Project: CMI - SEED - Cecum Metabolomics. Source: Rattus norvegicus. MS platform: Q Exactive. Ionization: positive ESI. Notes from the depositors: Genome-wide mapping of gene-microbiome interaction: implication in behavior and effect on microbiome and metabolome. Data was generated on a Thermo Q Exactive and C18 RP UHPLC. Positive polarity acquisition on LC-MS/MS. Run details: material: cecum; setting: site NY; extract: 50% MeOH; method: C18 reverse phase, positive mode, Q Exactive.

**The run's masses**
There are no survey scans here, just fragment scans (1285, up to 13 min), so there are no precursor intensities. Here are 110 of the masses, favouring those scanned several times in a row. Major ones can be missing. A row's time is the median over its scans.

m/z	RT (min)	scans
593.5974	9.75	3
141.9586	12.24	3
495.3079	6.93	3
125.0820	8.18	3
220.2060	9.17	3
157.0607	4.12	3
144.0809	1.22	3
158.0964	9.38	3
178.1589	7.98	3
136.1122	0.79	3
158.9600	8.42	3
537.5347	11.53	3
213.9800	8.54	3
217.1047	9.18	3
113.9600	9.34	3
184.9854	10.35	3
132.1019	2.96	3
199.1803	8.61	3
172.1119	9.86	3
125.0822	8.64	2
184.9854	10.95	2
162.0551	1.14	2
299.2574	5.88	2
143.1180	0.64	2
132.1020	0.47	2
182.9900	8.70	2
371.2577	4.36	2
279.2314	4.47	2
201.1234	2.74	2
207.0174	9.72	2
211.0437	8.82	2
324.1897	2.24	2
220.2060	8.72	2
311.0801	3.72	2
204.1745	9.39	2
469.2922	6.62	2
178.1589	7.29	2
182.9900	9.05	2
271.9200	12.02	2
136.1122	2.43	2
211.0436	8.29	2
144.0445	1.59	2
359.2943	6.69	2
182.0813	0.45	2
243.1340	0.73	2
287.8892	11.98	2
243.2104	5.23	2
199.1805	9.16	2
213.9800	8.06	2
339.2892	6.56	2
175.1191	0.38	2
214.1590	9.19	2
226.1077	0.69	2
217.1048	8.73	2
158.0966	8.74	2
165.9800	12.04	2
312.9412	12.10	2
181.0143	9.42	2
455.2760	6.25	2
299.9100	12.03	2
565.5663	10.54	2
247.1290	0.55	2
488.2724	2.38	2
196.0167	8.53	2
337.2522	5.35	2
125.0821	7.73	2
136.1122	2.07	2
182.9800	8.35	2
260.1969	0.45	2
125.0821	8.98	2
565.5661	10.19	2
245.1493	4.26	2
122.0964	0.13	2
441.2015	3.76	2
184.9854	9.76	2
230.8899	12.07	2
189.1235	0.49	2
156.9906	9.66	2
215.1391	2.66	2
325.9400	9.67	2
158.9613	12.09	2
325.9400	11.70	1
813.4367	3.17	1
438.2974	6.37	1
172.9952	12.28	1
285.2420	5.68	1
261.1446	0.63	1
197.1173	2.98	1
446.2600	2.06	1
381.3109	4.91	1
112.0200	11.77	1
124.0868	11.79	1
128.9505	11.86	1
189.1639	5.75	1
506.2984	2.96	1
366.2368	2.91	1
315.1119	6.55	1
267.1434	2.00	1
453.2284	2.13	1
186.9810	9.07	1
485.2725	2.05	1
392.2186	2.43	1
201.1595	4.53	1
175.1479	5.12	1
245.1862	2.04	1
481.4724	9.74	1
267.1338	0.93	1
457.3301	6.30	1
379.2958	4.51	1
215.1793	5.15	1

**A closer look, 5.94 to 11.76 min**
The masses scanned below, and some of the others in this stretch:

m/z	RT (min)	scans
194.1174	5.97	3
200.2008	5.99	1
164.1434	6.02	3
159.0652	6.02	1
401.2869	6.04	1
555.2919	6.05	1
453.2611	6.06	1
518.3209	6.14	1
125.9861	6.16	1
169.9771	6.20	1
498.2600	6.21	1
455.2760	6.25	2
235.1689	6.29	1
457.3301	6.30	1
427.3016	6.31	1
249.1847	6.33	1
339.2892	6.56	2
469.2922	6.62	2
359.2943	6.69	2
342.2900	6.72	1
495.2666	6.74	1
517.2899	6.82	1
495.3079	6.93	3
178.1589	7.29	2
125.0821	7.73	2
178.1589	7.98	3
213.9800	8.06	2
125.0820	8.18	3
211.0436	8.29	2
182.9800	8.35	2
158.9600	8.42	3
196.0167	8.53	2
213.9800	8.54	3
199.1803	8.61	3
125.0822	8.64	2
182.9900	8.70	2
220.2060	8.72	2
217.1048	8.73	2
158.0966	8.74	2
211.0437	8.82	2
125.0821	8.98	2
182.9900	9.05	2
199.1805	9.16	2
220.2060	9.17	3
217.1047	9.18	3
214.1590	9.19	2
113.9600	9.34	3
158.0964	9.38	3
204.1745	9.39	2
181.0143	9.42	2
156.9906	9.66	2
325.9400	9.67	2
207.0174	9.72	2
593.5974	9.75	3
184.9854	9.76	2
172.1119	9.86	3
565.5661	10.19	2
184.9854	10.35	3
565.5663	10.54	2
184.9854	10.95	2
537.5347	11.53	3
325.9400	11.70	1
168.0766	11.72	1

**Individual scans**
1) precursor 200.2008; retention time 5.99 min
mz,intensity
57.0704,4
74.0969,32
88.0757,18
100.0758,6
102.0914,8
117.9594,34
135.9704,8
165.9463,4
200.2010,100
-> C12H26NO+; most likely C12H25NO as [M+H]+. No structure assigned. Estimated probability 0.99. Class: Fatty Acyls.
Chance of each structure for C12H25NO [M+H]+: 9% N,N-diethyloctanamide, CCCCCCCC(=O)N(CC)CC | 7% Dodecanamide, CCCCCCCCCCCC(N)=O | 84% none of these
Fragment ions: 57.0704 = C4H9+ | 74.0969 = C4H12N+ | 88.0757 = C4H10NO+ | 100.0758 = C5H10NO+ | 102.0914 = C5H12NO+ (C7H14 lost) | 200.2010 = C12H26NO+ precursor

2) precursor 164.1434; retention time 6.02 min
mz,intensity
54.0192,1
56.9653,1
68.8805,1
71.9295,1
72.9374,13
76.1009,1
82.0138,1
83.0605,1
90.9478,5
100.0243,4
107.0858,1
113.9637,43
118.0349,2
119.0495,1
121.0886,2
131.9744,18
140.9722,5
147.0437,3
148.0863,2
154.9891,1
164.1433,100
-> Likely inorganic or metal-containing ion. Estimated probability 0.80.

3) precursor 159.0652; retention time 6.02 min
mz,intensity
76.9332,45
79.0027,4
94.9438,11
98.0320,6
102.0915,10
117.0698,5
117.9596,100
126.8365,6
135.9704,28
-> Likely inorganic or metal-containing ion. Estimated probability 0.80.

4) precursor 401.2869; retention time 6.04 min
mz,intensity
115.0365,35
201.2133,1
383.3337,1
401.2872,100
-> C20H42NaO6+; most likely C20H42O6 as [M+Na]+. No structure assigned. A better scan would help confirm this. Estimated probability 0.80.
Fragment ions: 115.0365 = C3H8NaO3+ | 401.2872 = C20H42NaO6+ precursor

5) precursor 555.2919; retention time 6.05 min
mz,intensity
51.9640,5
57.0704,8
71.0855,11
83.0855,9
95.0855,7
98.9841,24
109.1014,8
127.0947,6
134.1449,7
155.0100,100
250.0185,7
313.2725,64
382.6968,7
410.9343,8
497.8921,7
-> Likely the lipid LPI 16:0 (C25H49O12P, [M+H-H2O]+). Estimated probability 0.79.
Fragment ions: 57.0704 = C4H9+ | 71.0855 = C5H11+ | 83.0855 = C6H11+ | 95.0855 = C7H11+ | 98.9841 = H4O4P+ | 109.1014 = C8H13+ | 155.0100 = C3H8O5P+ | 313.2725 = C19H37O3+

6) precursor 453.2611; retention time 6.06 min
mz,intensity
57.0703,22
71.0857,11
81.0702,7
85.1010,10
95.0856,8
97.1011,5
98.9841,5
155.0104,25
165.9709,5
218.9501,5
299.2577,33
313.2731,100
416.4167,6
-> C21H42O8P+; most likely C21H41O8P as [M+H]+. No structure assigned. Estimated probability 0.79. Class: Glycerophospholipids. A better scan would help confirm this.
Fragment ions: 57.0703 = C4H9+ | 71.0857 = C5H11+ | 81.0702 = C6H9+ | 85.1010 = C6H13+ | 95.0856 = C7H11+ | 97.1011 = C7H13+ | 98.9841 = H4O4P+ | 155.0104 = C3H8O5P+ | 299.2577 = C18H35O3+ | 313.2731 = C19H37O3+

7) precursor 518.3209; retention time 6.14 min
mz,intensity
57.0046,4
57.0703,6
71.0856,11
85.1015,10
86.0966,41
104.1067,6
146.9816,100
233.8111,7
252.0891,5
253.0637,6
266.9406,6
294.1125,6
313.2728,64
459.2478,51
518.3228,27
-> Likely the lipid LPC 16:0 (C24H50NO7P, [M+Na]+). Estimated probability 0.70.
Fragment ions: 57.0703 = C4H9+ | 71.0856 = C5H11+ | 85.1015 = C6H13+ | 86.0966 = C5H12N+ | 104.1067 = C5H14NO+ | 146.9816 = C2H5NaO4P+ | 313.2728 = C19H37O3+ | 459.2478 = C21H41NaO7P+ (C3H9N lost) | 518.3228 = C24H50NNaO7P+ precursor

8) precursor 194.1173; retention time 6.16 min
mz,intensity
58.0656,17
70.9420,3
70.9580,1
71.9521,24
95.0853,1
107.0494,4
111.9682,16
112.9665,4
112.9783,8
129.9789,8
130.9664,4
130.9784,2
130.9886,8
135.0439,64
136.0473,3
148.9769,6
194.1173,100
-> C11H16NO2+; most likely C11H16NO2 as [M]+. No structure assigned. Estimated probability 0.81.
Chance of each structure for C11H16NO2 [M]+: 48% (4-carboxyphenyl)methyl-trimethylazanium, C[N+](C)(C)Cc1ccc(C(=O)O)cc1 | 3% (3-carboxyphenyl)methyl-trimethylazanium, C[N+](C)(C)Cc1cccc(C(=O)O)c1 | 49% none of these
Fragment ions: 58.0656 = C3H8N+ | 107.0494 = C7H7O+ (C4H9NO lost) | 135.0439 = C8H7O2+ (C3H9N lost) | 194.1173 = C11H16NO2+ precursor

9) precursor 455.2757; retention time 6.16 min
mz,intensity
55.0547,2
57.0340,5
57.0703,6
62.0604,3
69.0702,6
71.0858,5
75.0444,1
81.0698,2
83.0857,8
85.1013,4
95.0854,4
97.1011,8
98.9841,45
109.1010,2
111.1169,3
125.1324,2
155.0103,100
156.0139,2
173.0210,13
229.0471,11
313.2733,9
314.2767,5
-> Tentatively the lipid LPG O-15:1 (C21H43O8P, [M+H]+). Estimated probability 0.50.
Fragment ions: 57.0340 = C3H5O+ | 57.0703 = C4H9+ | 69.0702 = C5H9+ | 71.0858 = C5H11+ | 83.0857 = C6H11+ | 97.1011 = C7H13+ | 98.9841 = H4O4P+ | 155.0103 = C3H8O5P+ | 173.0210 = C3H10O6P+ | 229.0471 = C6H14O7P+ | 313.2733 = C19H37O3+

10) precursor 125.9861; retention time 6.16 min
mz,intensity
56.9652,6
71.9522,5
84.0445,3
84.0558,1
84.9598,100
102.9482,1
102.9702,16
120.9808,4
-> Reads as calcium adduct ion (CaC3H4NO2+). Estimated probability 0.65.

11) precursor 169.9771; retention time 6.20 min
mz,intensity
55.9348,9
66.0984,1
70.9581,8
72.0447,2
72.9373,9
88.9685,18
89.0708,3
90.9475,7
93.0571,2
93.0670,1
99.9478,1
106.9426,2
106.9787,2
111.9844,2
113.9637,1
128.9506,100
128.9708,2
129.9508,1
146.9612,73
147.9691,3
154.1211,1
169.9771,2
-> Likely inorganic or metal-containing ion. Estimated probability 0.80.

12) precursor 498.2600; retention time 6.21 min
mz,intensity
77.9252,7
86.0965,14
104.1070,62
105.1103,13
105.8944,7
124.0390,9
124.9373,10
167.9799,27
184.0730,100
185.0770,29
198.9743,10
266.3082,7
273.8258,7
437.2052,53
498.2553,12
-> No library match. Formula candidates: C27H36N3O6+ 0.29. By mass alone: 104.1070 C5H14NO+, 86.0965 C5H12N+.

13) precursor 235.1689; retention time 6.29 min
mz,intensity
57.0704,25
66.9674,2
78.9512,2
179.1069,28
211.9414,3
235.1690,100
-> C15H23O2+; most likely C15H22O2 as [M+H]+. No structure assigned. Estimated probability 0.83.
Chance of each structure for C15H22O2 [M+H]+: 44% 3,5-Ditert-butyl-4-hydroxybenzaldehyde, CC(C)(C)c1cc(C=O)cc(C(C)(C)C)c1O | 10% 3,5-Di-tert-butylsalicylaldehyde, CC(C)(C)c1cc(C=O)c(O)c(C(C)(C)C)c1 | 46% none of these
Fragment ions: 57.0704 = C4H9+ | 179.1069 = C11H15O2+ (C4H8 lost) | 235.1690 = C15H23O2+ precursor

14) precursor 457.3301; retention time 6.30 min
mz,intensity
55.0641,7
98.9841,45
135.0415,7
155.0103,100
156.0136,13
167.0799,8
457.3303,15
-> Tentative composition C29H45O4+. A better scan would help confirm this. Much of the strong signal is not assigned to this ion.

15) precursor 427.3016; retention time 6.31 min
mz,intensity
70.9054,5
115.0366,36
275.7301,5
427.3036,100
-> Tentative composition C22H44NaO6+. A better scan would help confirm this. Estimated probability 0.70.
Fragment ions: 115.0366 = C3H8NaO3+ | 427.3036 = C22H44NaO6+ precursor

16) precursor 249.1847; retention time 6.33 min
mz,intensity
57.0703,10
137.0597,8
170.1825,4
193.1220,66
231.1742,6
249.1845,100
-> [M+H]+ of C16H24O2, probably 3',5'-Bis(tert-butyl)-4'-hydroxyacetophenone, CC(=O)c1cc(C(C)(C)C)c(O)c(C(C)(C)C)c1. Estimated probability 0.76.
Chance of each structure for C16H24O2 [M+H]+: 76% 3',5'-Bis(tert-butyl)-4'-hydroxyacetophenone, CC(=O)c1cc(C(C)(C)C)c(O)c(C(C)(C)C)c1 | 3% 1-(3,5-ditert-butyl-2-hydroxyphenyl)ethanone, CC(=O)c1cc(C(C)(C)C)cc(C(C)(C)C)c1O | 3% 7-tert-butyl-2,2,8-trimethyl-3,4-dihydrochromen-6-ol, Cc1c2c(cc(O)c1C(C)(C)C)CCC(C)(C)O2 | 18% none of these
Fragment ions: 57.0703 = C4H9+ (piece *C(C)(C)C) | 137.0597 = C8H9O2+ | 193.1220 = C12H17O2+ (piece *c1cc(C(C)=O)cc(C(C)(C)C)c1O) | 231.1742 = C16H23O+ (H2O lost) | 249.1845 = C16H25O2+ precursor

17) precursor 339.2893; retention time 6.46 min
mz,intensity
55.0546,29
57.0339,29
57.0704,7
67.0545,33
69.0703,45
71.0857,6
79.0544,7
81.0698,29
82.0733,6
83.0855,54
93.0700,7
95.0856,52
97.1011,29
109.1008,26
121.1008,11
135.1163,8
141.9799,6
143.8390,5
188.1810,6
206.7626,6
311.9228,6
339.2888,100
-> C21H39O3+; most likely C21H40O4 as [M+H-H2O]+. No structure assigned. Estimated probability 0.96. Class: Glycerolipids.
Fragment ions: 55.0546 = C4H7+ | 57.0339 = C3H5O+ | 57.0704 = C4H9+ | 67.0545 = C5H7+ | 69.0703 = C5H9+ | 71.0857 = C5H11+ | 79.0544 = C6H7+ | 81.0698 = C6H9+ | 83.0855 = C6H11+ | 93.0700 = C7H9+ | 95.0856 = C7H11+ | 97.1011 = C7H13+ | 109.1008 = C8H13+ | 121.1008 = C9H13+ | 135.1163 = C10H15+ | 339.2888 = C21H39O3+ precursor

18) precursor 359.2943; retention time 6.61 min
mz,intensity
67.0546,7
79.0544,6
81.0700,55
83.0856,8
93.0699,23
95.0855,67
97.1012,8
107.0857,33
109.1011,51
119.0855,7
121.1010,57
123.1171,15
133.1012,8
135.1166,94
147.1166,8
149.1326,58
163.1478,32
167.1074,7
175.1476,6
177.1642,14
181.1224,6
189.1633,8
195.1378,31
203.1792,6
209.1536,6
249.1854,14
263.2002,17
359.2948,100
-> Lithocholic acid, C24H40O3, [M+H-H2O]+, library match (level 2). SMILES CC(CCC(=O)O)C1CCC2C3CCC4CC(O)CCC4(C)C3CCC12C. Compound class: Lipids and lipid-like molecules / Steroids and steroid derivatives.
Fragment ions: 67.0546 = C5H7+ | 79.0544 = C6H7+ | 81.0700 = C6H9+ | 83.0856 = C6H11+ | 93.0699 = C7H9+ | 95.0855 = C7H11+ | 97.1012 = C7H13+ | 107.0857 = C8H11+ | 109.1011 = C8H13+ | 119.0855 = C9H11+ | 121.1010 = C9H13+ | 123.1171 = C9H15+ | 133.1012 = C10H13+ | 135.1166 = C10H15+ | 147.1166 = C11H15+ | 149.1326 = C11H17+ | 163.1478 = C12H19+ | 167.1074 = C10H15O2+ | 175.1476 = C13H19+ | 177.1642 = C13H21+ | 181.1224 = C11H17O2+ | 189.1633 = C14H21+ | 195.1378 = C12H19O2+ | 203.1792 = C15H23+ | 209.1536 = C13H21O2+ | 249.1854 = C16H25O2+ | 263.2002 = C17H27O2+ (C7H12 lost) | 359.2948 = C24H39O2+ precursor

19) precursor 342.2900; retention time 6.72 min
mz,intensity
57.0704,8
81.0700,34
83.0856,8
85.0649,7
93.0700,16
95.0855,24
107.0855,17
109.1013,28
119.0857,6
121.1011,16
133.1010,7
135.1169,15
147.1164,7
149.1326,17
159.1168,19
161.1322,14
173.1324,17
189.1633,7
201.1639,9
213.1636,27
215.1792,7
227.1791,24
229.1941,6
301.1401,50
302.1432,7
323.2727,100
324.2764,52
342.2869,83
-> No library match. No confident formula. By mass alone: 173.1324 C13H17+, 161.1322 C12H17+, 159.1168 C12H15+, 149.1326 C11H17+, 147.1164 C11H15+, 135.1169 C10H15+, 133.1010 C10H13+, 121.1011 C9H13+, 119.0857 C9H11+, 109.1013 C8H13+, 107.0855 C8H11+, 95.0855 C7H11+, 93.0700 C7H9+, 85.0649 C5H9O+, 83.0856 C6H11+, 81.0700 C6H9+, 57.0704 C4H9+.

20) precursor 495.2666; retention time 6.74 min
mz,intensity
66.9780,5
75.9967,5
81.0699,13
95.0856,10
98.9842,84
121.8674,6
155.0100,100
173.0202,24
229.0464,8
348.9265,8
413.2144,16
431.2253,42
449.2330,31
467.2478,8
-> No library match. No confident formula. By mass alone: 95.0856 C7H11+, 81.0699 C6H9+.

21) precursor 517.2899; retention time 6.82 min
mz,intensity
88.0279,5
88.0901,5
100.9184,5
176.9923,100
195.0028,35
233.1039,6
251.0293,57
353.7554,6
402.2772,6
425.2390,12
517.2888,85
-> Tentatively the lipid LPG O-18:2 (C24H47O8P, [M+Na]+). Estimated probability 0.65.
Fragment ions: 176.9923 = C3H7NaO5P+ | 195.0028 = C3H9NaO6P+ | 251.0293 = C6H13NaO7P+ | 517.2888 = C24H47NaO8P+ precursor

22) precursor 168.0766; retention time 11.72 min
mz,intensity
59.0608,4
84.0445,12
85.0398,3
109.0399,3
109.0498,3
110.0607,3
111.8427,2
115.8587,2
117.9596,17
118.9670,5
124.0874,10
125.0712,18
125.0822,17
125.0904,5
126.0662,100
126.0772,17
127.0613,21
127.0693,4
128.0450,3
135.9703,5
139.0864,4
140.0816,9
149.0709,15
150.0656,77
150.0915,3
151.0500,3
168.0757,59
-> C7H10N3O2+; most likely C7H9N3O2 as [M+H]+. No structure assigned. Estimated probability 0.87.
Fragment ions: 59.0608 = C2H7N2+ | 84.0445 = C4H6NO+ (C3H4N2O lost) | 124.0874 = C6H10N3+ (CO2 lost) | 125.0712 = C6H9N2O+ (HNCO lost) | 126.0662 = C5H8N3O+ (C2H2O lost) | 140.0816 = C6H10N3O+ (CO lost) | 150.0656 = C7H8N3O+ (H2O lost) | 168.0757 = C7H10N3O2+ precursor

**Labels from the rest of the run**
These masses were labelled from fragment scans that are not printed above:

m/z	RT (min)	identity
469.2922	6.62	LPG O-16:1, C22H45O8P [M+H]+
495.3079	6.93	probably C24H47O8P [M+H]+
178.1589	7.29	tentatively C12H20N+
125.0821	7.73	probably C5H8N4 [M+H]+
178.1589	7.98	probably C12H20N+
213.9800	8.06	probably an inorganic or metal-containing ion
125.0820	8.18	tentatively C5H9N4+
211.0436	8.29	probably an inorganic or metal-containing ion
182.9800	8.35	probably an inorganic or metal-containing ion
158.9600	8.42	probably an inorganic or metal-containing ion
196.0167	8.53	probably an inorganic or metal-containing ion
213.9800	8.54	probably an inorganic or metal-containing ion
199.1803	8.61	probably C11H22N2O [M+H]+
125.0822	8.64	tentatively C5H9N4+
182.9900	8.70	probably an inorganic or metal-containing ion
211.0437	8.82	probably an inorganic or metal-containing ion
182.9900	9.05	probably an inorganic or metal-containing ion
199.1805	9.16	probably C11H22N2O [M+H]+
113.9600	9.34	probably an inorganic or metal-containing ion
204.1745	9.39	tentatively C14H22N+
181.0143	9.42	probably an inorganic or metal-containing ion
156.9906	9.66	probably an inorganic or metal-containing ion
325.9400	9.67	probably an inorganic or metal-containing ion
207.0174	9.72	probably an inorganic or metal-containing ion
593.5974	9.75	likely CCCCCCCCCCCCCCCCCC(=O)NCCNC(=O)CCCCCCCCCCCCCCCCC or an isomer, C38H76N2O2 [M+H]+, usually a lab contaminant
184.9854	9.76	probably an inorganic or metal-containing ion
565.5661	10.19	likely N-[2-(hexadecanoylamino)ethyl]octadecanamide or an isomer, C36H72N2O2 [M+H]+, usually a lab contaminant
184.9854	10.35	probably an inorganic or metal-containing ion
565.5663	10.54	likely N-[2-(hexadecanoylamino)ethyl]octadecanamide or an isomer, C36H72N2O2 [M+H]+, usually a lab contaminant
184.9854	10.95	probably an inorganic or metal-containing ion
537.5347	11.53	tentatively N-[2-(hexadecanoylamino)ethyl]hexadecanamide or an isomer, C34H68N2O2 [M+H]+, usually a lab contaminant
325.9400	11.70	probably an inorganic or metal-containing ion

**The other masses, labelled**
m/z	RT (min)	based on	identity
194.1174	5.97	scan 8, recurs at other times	probably C11H16NO2 [M]+ (perhaps background, or a peak's tail)
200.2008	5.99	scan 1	probably C12H25NO [M+H]+
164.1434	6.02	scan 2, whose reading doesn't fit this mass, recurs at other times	no label (perhaps background, or a peak's tail)
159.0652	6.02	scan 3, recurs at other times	probably an inorganic or metal-containing ion (perhaps background, or a peak's tail)
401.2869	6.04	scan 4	probably C20H42O6 [M+Na]+
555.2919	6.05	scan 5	likely LPI 16:0, C25H49O12P [M+H-H2O]+
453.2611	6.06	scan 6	probably C21H41O8P [M+H]+
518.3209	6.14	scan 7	likely LPC 16:0, C24H50NO7P [M+Na]+
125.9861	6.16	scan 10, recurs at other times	probably a calcium adduct ion (perhaps background, or a peak's tail)
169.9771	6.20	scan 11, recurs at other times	probably an inorganic or metal-containing ion (perhaps background, or a peak's tail)
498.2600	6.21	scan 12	no label
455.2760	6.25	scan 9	tentatively LPG O-15:1, C21H43O8P [M+H]+
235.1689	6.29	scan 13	probably C15H22O2 [M+H]+
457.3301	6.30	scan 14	tentatively C29H45O4+ (the spectrum may be mixed)
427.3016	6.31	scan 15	tentatively C22H44NaO6+
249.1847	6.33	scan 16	likely 3',5'-Bis(tert-butyl)-4'-hydroxyacetophenone, C16H24O2 [M+H]+, usually a lab contaminant
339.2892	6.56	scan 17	probably C21H40O4 [M+H-H2O]+
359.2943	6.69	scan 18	putatively Lithocholic acid, C24H40O3 [M+H-H2O]+
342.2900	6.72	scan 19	no label
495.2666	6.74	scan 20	no label
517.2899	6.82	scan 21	tentatively LPG O-18:2, C24H47O8P [M+Na]+
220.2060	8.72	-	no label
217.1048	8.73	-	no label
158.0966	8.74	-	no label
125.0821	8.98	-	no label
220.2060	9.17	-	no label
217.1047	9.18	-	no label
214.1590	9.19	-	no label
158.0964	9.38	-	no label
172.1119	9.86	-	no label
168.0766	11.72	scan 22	probably C7H9N3O2 [M+H]+